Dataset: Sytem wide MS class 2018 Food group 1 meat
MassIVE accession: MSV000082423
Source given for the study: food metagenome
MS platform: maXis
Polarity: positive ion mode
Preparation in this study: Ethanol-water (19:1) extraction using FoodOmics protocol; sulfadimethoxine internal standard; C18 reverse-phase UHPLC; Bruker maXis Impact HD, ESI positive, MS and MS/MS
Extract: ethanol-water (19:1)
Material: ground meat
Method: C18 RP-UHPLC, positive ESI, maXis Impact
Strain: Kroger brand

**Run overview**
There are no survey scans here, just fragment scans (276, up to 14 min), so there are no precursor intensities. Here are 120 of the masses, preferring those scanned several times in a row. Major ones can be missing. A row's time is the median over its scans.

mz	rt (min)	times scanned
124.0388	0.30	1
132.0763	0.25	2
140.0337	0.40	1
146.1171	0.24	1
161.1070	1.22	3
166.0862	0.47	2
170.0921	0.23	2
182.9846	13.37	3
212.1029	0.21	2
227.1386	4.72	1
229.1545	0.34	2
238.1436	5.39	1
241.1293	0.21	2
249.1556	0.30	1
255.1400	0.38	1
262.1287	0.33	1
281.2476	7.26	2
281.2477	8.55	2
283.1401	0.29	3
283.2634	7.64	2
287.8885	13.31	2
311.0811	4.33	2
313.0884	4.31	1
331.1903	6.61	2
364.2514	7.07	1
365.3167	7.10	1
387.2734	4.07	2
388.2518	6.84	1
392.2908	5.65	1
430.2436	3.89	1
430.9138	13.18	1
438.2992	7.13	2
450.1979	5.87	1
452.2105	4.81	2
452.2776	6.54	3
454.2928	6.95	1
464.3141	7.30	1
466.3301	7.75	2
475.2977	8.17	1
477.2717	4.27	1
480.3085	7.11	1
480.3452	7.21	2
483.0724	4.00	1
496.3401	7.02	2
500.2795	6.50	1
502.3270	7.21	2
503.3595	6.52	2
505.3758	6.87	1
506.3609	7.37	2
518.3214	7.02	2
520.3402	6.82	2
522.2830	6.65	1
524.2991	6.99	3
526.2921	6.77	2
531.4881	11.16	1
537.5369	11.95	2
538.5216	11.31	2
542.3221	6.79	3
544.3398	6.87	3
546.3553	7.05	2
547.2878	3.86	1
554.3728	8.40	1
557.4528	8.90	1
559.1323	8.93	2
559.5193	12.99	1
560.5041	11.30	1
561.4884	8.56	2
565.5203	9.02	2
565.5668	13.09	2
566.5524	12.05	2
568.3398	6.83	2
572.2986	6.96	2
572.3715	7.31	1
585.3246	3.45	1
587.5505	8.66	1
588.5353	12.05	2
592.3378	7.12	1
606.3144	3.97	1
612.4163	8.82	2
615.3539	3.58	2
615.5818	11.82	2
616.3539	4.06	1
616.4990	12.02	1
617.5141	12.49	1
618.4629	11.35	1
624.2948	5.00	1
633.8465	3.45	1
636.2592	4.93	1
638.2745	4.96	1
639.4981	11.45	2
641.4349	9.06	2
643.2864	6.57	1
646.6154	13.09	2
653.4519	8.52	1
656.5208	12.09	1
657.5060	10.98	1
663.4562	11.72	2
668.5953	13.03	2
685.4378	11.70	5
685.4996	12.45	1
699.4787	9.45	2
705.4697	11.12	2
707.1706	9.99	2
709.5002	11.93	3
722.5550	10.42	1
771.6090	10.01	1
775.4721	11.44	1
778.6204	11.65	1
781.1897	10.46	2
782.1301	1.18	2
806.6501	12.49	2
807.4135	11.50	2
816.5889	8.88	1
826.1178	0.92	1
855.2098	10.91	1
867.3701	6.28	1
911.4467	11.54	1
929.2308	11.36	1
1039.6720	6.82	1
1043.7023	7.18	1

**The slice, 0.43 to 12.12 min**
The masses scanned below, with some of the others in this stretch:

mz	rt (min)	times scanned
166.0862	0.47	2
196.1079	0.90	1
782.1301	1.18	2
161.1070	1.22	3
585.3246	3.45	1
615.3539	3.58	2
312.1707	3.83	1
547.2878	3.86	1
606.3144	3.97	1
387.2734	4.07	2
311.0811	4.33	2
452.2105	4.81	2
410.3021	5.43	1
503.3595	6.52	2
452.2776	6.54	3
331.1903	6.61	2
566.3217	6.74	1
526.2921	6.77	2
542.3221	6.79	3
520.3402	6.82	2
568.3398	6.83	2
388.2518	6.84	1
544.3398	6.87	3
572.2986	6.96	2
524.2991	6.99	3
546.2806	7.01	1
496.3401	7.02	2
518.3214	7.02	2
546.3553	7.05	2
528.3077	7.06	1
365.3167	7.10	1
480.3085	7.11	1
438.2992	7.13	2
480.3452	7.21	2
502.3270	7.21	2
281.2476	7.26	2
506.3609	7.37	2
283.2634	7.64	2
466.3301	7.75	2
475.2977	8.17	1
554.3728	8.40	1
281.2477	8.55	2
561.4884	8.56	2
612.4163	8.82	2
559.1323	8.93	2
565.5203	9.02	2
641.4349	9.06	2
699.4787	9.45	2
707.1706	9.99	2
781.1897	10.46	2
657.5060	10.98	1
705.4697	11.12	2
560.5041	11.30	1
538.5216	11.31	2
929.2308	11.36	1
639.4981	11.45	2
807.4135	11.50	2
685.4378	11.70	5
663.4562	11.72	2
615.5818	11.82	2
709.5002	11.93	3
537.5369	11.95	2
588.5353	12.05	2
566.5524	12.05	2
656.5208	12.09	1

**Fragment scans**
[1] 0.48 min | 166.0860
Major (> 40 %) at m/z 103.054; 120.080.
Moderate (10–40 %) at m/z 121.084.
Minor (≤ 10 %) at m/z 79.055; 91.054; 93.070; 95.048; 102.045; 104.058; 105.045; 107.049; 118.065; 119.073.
Phenylalanine, C9H11NO2, [M+H]+, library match (level 2). SMILES NC(Cc1ccccc1)C(=O)O.
Peak formulas, by exact mass: 120.080 C8H10N+ phenylalanine immonium | 118.065 C8H8N+ | 107.049 C7H7O+ | 103.054 C8H7+ | 93.070 C7H9+ | 91.054 C7H7+ benzyl/tropylium

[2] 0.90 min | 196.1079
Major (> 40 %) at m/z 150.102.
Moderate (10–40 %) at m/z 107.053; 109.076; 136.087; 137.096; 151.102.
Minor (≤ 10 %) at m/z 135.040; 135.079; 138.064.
Likely formula C9H13N3O2 ([M+H]+, ion C9H14N3O2+). Likely class: Carboxylic acids and derivatives.
Peak formulas, by exact mass: 150.102 C8H12N3+ | 136.087 C7H10N3+ | 109.076 C6H9N2+

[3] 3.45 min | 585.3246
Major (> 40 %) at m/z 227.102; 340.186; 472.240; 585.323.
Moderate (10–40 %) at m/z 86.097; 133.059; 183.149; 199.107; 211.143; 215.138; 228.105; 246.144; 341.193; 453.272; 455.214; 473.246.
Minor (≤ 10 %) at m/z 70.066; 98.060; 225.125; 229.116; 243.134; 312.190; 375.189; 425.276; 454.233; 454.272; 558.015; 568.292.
Likely formula C26H44N6O9 ([M+H]+, ion C26H45N6O9+).
Peak formulas, by exact mass: 585.323 C26H45N6O9+ precursor | 472.240 C20H34N5O8+ | 454.233 C25H32N3O5+ | 340.186 C16H26N3O5+ | 246.144 C10H20N3O4+ | 215.138 C10H19N2O3+ | 211.143 C11H19N2O2+ | 199.107 C9H15N2O3+ | 183.149 C10H19N2O+ | 86.097 C5H12N+ | 70.066 C4H8N+
Candidates for C26H44N6O9 [M+H]+, with the chance of each: CCC(C)C(N)C(=O)N1CCCC1C(=O)NC(CCC(=O)O)C(=O)NC(C(=O)NC(CC(N)=O)C(=O)O)C(C)CC (in silico): 11% | CCC(C)C(N)C(=O)N1CCCC1C(=O)NC(CCC(=O)O)C(=O)NC(CC(C)C)C(=O)NC(CC(N)=O)C(=O)O (in silico): 4% | none of these: 85%

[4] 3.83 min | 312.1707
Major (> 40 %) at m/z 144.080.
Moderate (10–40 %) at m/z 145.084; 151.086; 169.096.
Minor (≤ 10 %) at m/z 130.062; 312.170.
The ion is C18H22N3O2+.
Peak formulas, by exact mass: 312.170 C18H22N3O2+ precursor | 169.096 C8H13N2O2+ | 151.086 C8H11N2O+ | 144.080 C10H10N+

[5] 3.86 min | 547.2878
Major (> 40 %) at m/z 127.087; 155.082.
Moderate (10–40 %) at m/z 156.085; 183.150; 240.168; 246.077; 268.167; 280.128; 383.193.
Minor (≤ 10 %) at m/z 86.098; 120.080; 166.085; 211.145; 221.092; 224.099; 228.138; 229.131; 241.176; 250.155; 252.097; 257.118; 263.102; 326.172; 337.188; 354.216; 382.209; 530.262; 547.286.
Likely formula C26H38N6O7 ([M+H]+, ion C26H39N6O7+). Likely class: Polypeptides.
Peak formulas, by exact mass: 547.286 C26H39N6O7+ precursor | 530.262 C26H36N5O7+ | 383.193 C17H27N4O6+ | 382.209 C17H28N5O5+ | 280.128 C13H18N3O4+ | 263.102 C13H15N2O4+ | 257.118 C16H17O3+ | 250.155 C13H20N3O2+ | 246.077 C14H8N5+ | 221.092 C11H13N2O3+ | 211.145 C11H19N2O2+ | 155.082 C7H11N2O2+ | 127.087 C6H11N2O+
Candidates for C26H38N6O7 [M+H]+, with the chance of each: CC(C)CC(NC(=O)C1CCCN1C(=O)CN)C(=O)NC(CC(N)=O)C(=O)NC(Cc1ccccc1)C(=O)O (in silico): 15% | none of these: 85%

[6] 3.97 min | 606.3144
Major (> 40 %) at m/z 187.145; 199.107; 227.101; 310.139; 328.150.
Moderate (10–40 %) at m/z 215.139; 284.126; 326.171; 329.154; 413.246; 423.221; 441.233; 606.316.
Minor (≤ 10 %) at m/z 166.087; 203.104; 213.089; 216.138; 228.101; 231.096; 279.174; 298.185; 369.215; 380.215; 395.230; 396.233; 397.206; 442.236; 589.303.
Likely formula C29H43N5O9 ([M+H]+, ion C29H44N5O9+). Likely class: Polypeptides.
Peak formulas, by exact mass: 606.316 C29H44N5O9+ precursor | 441.233 C20H33N4O7+ | 423.221 C20H31N4O6+ | 397.206 C18H29N4O6+ | 328.150 C14H22N3O6+ | 326.171 C15H24N3O5+ | 310.139 C14H20N3O5+ | 298.185 C12H28NO7+ | 279.174 C20H23O+ | 228.101 C14H14NO2+ | 227.101 C10H15N2O4+ | 216.138 C14H18NO+ | 215.139 C10H19N2O3+ | 199.107 C9H15N2O3+ | 187.145 C9H19N2O2+ | 166.087 C9H12NO2+
Candidates for C29H43N5O9 [M+H]+, with the chance of each: CCC(C)C(NC(=O)C(NC(=O)C(CCC(=O)O)NC(=O)C1CCCN1)C(C)O)C(=O)NC(Cc1ccccc1)C(=O)O (in silico): 11% | CC(C)CC(NC(=O)C(NC(=O)C(CCC(=O)O)NC(=O)C1CCCN1)C(C)O)C(=O)NC(Cc1ccccc1)C(=O)O (in silico): 5% | none of these: 84%

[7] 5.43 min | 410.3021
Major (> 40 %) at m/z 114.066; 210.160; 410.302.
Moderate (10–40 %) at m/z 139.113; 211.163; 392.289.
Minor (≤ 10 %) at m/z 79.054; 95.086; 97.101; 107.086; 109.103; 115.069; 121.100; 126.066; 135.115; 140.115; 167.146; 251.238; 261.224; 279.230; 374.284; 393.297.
Likely formula C22H39N3O4 ([M+H]+, ion C22H40N3O4+).
Peak formulas, by exact mass: 410.302 C22H40N3O4+ precursor | 392.289 C22H38N3O3+ | 251.238 C17H31O+ | 210.160 C11H20N3O+ | 121.100 C9H13+ | 114.066 C4H8N3O+

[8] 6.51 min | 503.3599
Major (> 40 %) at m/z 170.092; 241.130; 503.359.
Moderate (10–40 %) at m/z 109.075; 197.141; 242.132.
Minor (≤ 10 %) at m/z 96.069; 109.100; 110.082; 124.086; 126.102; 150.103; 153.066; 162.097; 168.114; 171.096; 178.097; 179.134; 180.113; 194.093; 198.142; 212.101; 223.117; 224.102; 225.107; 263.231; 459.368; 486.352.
Likely formula C28H46N4O4 ([M+H]+, ion C28H47N4O4+).
Peak formulas, by exact mass: 503.359 C28H47N4O4+ precursor | 459.368 C27H47N4O2+ | 241.130 C10H17N4O3+ | 224.102 C10H14N3O3+ | 180.113 C9H14N3O+ | 170.092 C7H12N3O2+ | 153.066 C7H9N2O2+ | 126.102 C6H12N3+ | 109.075 C6H9N2+
Candidates for C28H46N4O4 [M+H]+, with the chance of each: CCCCCC=CCC=CCCCCCCCC(=O)NCCC(=O)NC(Cc1cncn1C)C(=O)O (in silico): 22% | none of these: 78%

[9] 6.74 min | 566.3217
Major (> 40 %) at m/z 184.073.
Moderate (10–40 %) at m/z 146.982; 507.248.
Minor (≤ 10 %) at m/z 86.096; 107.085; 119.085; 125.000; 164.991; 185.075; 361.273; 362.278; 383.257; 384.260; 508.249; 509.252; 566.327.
The ion is C28H50NNaO7P+.
Peak formulas, by exact mass: 566.327 C28H50NNaO7P+ precursor | 507.248 C25H41NaO7P+ | 361.273 C23H37O3+ | 146.982 C2H5NaO4P+

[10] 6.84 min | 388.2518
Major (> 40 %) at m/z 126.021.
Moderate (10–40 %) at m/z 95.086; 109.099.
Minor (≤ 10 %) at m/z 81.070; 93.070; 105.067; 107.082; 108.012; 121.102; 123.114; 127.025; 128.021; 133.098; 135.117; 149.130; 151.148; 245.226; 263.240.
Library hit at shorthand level: FA 18:2 amide of taurine | C20H37NO4S | [M+H]+.
Peak formulas, by exact mass: 245.226 C18H29+ | 151.148 C11H19+ | 135.117 C10H15+ | 126.021 C2H8NO3S+ | 108.012 C2H6NO2S+ | 95.086 C7H11+ | 93.070 C7H9+ | 81.070 C6H9+

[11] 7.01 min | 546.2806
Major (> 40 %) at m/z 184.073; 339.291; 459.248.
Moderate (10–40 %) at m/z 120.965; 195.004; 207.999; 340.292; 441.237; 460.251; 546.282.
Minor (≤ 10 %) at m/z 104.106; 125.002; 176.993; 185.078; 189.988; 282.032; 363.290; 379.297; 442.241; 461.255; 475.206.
Lipid LPS 18:1 (C24H46NO9P, [M+Na]+); chains and positions are not fixed.
Peak formulas, by exact mass: 546.282 C24H46NNaO9P+ precursor | 441.237 C21H39NaO6P+ | 379.297 C20H44O4P+ | 363.290 C23H39O3+ | 207.999 C3H8NNaO6P+ | 104.106 C5H14NO+

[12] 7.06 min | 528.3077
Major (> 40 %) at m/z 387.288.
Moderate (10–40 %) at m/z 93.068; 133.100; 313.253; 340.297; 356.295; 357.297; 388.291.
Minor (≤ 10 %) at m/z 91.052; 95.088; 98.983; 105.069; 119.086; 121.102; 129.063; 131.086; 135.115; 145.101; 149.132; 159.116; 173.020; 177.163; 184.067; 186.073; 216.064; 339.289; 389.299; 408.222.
The ion is C27H47NO7P+. Likely class: Glycerophospholipids.
Peak formulas, by exact mass: 387.288 C25H39O3+ | 356.295 C24H38NO+ | 339.289 C21H39O3+ | 313.253 C22H33O+ | 216.064 C12H10NO3+ | 177.163 C13H21+ | 173.020 C3H10O6P+ | 159.116 C12H15+ | 149.132 C11H17+ | 145.101 C11H13+ | 131.086 C10H11+ | 121.102 C9H13+ | 119.086 C9H11+ | 105.069 C8H9+ | 98.983 H4O4P+

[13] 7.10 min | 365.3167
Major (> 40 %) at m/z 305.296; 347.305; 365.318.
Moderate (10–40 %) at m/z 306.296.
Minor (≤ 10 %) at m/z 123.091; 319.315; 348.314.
Likely formula C22H40N2O2 ([M+H]+, ion C22H41N2O2+).
Peak formulas, by exact mass: 365.318 C22H41N2O2+ precursor | 347.305 C22H39N2O+ | 305.296 C20H37N2+ | 123.091 C7H11N2+

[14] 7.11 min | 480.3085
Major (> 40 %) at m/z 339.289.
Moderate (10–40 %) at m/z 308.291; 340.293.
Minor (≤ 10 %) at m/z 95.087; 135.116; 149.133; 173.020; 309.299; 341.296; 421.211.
lysophosphatidylethanolamine; LPE 18:1; C23H46NO7P; [M+H]+. Double-bond position and branching are not determined.
Peak formulas, by exact mass: 339.289 C21H39O3+

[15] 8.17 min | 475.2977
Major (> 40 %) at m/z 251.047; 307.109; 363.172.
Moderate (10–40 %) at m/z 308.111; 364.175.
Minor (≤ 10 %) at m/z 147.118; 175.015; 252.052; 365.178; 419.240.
Likely formula C28H43O4P ([M+H]+, ion C28H44O4P+).
Peak formulas, by exact mass: 363.172 C20H28O4P+ | 307.109 C16H20O4P+ | 251.047 C12H12O4P+ | 175.015 C6H8O4P+

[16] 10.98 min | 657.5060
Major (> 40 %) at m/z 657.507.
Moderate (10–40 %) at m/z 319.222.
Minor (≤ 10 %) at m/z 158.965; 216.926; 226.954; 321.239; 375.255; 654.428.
Ion formula probably C39H70NaO6+.

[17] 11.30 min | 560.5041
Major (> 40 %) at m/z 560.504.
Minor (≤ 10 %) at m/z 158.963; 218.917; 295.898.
Ion formula probably C36H66NO3+. This scan alone may not settle the call.

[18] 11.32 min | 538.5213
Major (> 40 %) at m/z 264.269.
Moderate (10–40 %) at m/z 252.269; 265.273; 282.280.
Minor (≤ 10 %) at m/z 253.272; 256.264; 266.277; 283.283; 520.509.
Lipid: Cer 18:1;O2/16:0 (C34H67NO3, [M+H]+). Double-bond positions are not determined.
Peak formulas, by exact mass: 282.280 C18H36NO+ | 264.269 C18H34N+ | 252.269 C17H34N+

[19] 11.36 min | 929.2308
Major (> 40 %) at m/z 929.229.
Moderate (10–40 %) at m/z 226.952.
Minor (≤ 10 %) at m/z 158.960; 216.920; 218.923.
Likely siloxane background ion. This scan alone may not settle the call.

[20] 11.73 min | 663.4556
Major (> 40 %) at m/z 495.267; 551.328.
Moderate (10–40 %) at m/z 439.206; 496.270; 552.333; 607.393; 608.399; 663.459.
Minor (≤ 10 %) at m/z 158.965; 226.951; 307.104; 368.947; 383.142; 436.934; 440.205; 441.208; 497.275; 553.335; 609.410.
[M+H]+, C42H63O4P, c1cc(C(C)(C)C)cc(C(C)(C)C)c1OP(=O)(Oc1ccc(C(C)(C)C)cc1C(C)(C)C)Oc1ccc(C(C)(C)C)cc1C(C)(C)C, Tris(2,4-di-tert-butylphenyl)phosphate [level 2] A positional isomer or stereoisomer could give the same spectrum.
Peak formulas, by exact mass: 663.459 C42H64O4P+ precursor | 607.393 C38H56O4P+ | 551.328 C34H48O4P+ | 495.267 C30H40O4P+ | 383.142 C22H24O4P+

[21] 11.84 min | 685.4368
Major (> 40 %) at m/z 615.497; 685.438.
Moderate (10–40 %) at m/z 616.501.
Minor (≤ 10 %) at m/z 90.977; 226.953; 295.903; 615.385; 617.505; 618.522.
Elutes with scan 20, and together they fit one molecule, C42H63O4P, as [M+H]+ there and [M+Na]+ here. That would make the ion C42H63NaO4P+.

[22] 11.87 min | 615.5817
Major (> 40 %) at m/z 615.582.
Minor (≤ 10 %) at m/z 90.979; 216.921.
Likely inorganic or metal-containing ion. This scan alone may not settle the call.

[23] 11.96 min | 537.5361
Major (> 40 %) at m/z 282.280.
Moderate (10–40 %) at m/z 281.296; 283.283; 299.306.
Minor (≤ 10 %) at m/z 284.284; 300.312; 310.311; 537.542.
Tentatively N-[2-(hexadecanoylamino)ethyl]hexadecanamide, CCCCCCCCCCCCCCCC(=O)NCCNC(=O)CCCCCCCCCCCCCCC or a related isomer (C34H68N2O2, [M+H]+). Likely class: Fatty Acyls.
Peak formulas, by exact mass: 299.306 C18H39N2O+ | 282.280 C18H36NO+

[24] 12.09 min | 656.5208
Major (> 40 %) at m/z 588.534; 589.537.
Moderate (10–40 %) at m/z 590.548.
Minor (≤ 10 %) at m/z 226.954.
Likely inorganic or metal-containing ion.

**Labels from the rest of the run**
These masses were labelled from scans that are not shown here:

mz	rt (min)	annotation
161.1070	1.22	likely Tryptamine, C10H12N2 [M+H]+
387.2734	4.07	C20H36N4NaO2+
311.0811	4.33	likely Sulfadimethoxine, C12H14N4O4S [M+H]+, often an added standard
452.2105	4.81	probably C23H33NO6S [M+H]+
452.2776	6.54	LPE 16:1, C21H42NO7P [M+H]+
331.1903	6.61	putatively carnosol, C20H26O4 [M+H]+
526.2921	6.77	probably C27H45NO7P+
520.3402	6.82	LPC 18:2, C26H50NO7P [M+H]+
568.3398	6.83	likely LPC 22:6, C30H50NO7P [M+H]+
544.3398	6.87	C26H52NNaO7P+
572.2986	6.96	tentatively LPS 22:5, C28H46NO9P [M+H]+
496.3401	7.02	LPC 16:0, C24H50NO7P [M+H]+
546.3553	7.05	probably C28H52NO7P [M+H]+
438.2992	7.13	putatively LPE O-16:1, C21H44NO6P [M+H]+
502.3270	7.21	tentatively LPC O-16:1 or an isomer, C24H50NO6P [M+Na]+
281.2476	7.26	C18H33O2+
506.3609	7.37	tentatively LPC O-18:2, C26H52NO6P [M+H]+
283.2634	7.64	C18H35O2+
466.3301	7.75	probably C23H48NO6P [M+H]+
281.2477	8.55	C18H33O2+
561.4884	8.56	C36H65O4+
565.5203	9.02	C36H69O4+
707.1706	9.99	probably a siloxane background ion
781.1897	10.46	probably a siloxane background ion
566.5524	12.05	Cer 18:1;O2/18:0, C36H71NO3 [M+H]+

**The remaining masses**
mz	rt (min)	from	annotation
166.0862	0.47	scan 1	putatively Phenylalanine, C9H11NO2 [M+H]+
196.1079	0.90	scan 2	probably C9H13N3O2 [M+H]+
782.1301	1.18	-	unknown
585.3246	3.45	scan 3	probably C26H44N6O9 [M+H]+
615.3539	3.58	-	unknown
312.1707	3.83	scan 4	C18H22N3O2+
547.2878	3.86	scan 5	probably C26H38N6O7 [M+H]+
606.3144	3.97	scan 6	probably C29H43N5O9 [M+H]+
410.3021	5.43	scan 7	probably C22H39N3O4 [M+H]+
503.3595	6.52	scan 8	probably C28H46N4O4 [M+H]+
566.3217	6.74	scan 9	C28H50NNaO7P+
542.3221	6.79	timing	probably [M+Na]+ of the molecule that gives 520.3402 (LPC 18:2)
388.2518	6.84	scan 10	putatively FA 18:2 amide of taurine, C20H37NO4S [M+H]+
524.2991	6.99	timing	probably [M+H]+ of the molecule that gives 546.2806 (LPS 18:1)
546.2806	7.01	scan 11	LPS 18:1, C24H46NO9P [M+Na]+
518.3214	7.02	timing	probably [M+Na]+ of the molecule that gives 496.3401 (LPC 16:0)
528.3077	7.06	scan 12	C27H47NO7P+
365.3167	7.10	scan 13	probably C22H40N2O2 [M+H]+
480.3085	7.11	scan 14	LPE 18:1, C23H46NO7P [M+H]+
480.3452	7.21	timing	probably [M+H]+ of the molecule that gives 502.3270 (tentatively LPC O-16:1 or an isomer)
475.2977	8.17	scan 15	probably C28H43O4P [M+H]+
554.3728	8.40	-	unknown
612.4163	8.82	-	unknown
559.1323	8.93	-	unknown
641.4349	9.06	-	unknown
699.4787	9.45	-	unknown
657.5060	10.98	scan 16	tentatively C39H70NaO6+
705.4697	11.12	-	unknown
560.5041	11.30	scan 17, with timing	tentatively C36H66NO3+, though it may just be [M+Na]+ of the molecule that gives 538.5216 (Cer 18:1;O2/16:0)
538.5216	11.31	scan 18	Cer 18:1;O2/16:0, C34H67NO3 [M+H]+
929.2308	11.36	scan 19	probably a siloxane background ion
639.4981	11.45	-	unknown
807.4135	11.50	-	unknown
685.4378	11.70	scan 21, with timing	probably [M+Na]+ of the molecule that gives 663.4562 (putatively Tris(2,4-di-tert-butylphenyl)phosphate), usually a lab contaminant
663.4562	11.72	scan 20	putatively Tris(2,4-di-tert-butylphenyl)phosphate, C42H63O4P [M+H]+, usually a lab contaminant
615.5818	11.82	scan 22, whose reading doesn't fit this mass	unknown
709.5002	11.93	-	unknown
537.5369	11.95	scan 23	tentatively N-[2-(hexadecanoylamino)ethyl]hexadecanamide or an isomer, C34H68N2O2 [M+H]+, usually a lab contaminant
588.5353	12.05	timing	probably [M+Na]+ of the molecule that gives 566.5524 (Cer 18:1;O2/18:0)
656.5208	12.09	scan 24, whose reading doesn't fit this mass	unknown

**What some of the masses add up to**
- At 6.82 min, 2 masses probably come from one molecule, LPC 18:2 (C26H50NO7P): 520.3402 [M+H]+ and 542.3221 [M+Na]+.
- At 7.01 min, 2 masses probably come from one molecule, LPS 18:1 (C24H46NO9P): 546.2806 [M+Na]+ and 524.2991 [M+H]+.
- At 7.02 min, 2 masses probably come from one molecule, LPC 16:0 (C24H50NO7P): 496.3401 [M+H]+ and 518.3214 [M+Na]+.
- At 7.21 min, 2 masses probably come from one molecule, tentatively LPC O-16:1 or an isomer (C24H50NO6P): 502.3270 [M+Na]+ and 480.3452 [M+H]+.
- At 11.72 min, 2 masses probably come from one molecule, putatively Tris(2,4-di-tert-butylphenyl)phosphate (C42H63O4P), usually a lab contaminant: 663.4562 [M+H]+ and 685.4378 [M+Na]+.
- At 12.05 min, 2 masses probably come from one molecule, Cer 18:1;O2/18:0 (C36H71NO3): 566.5524 [M+H]+ and 588.5353 [M+Na]+.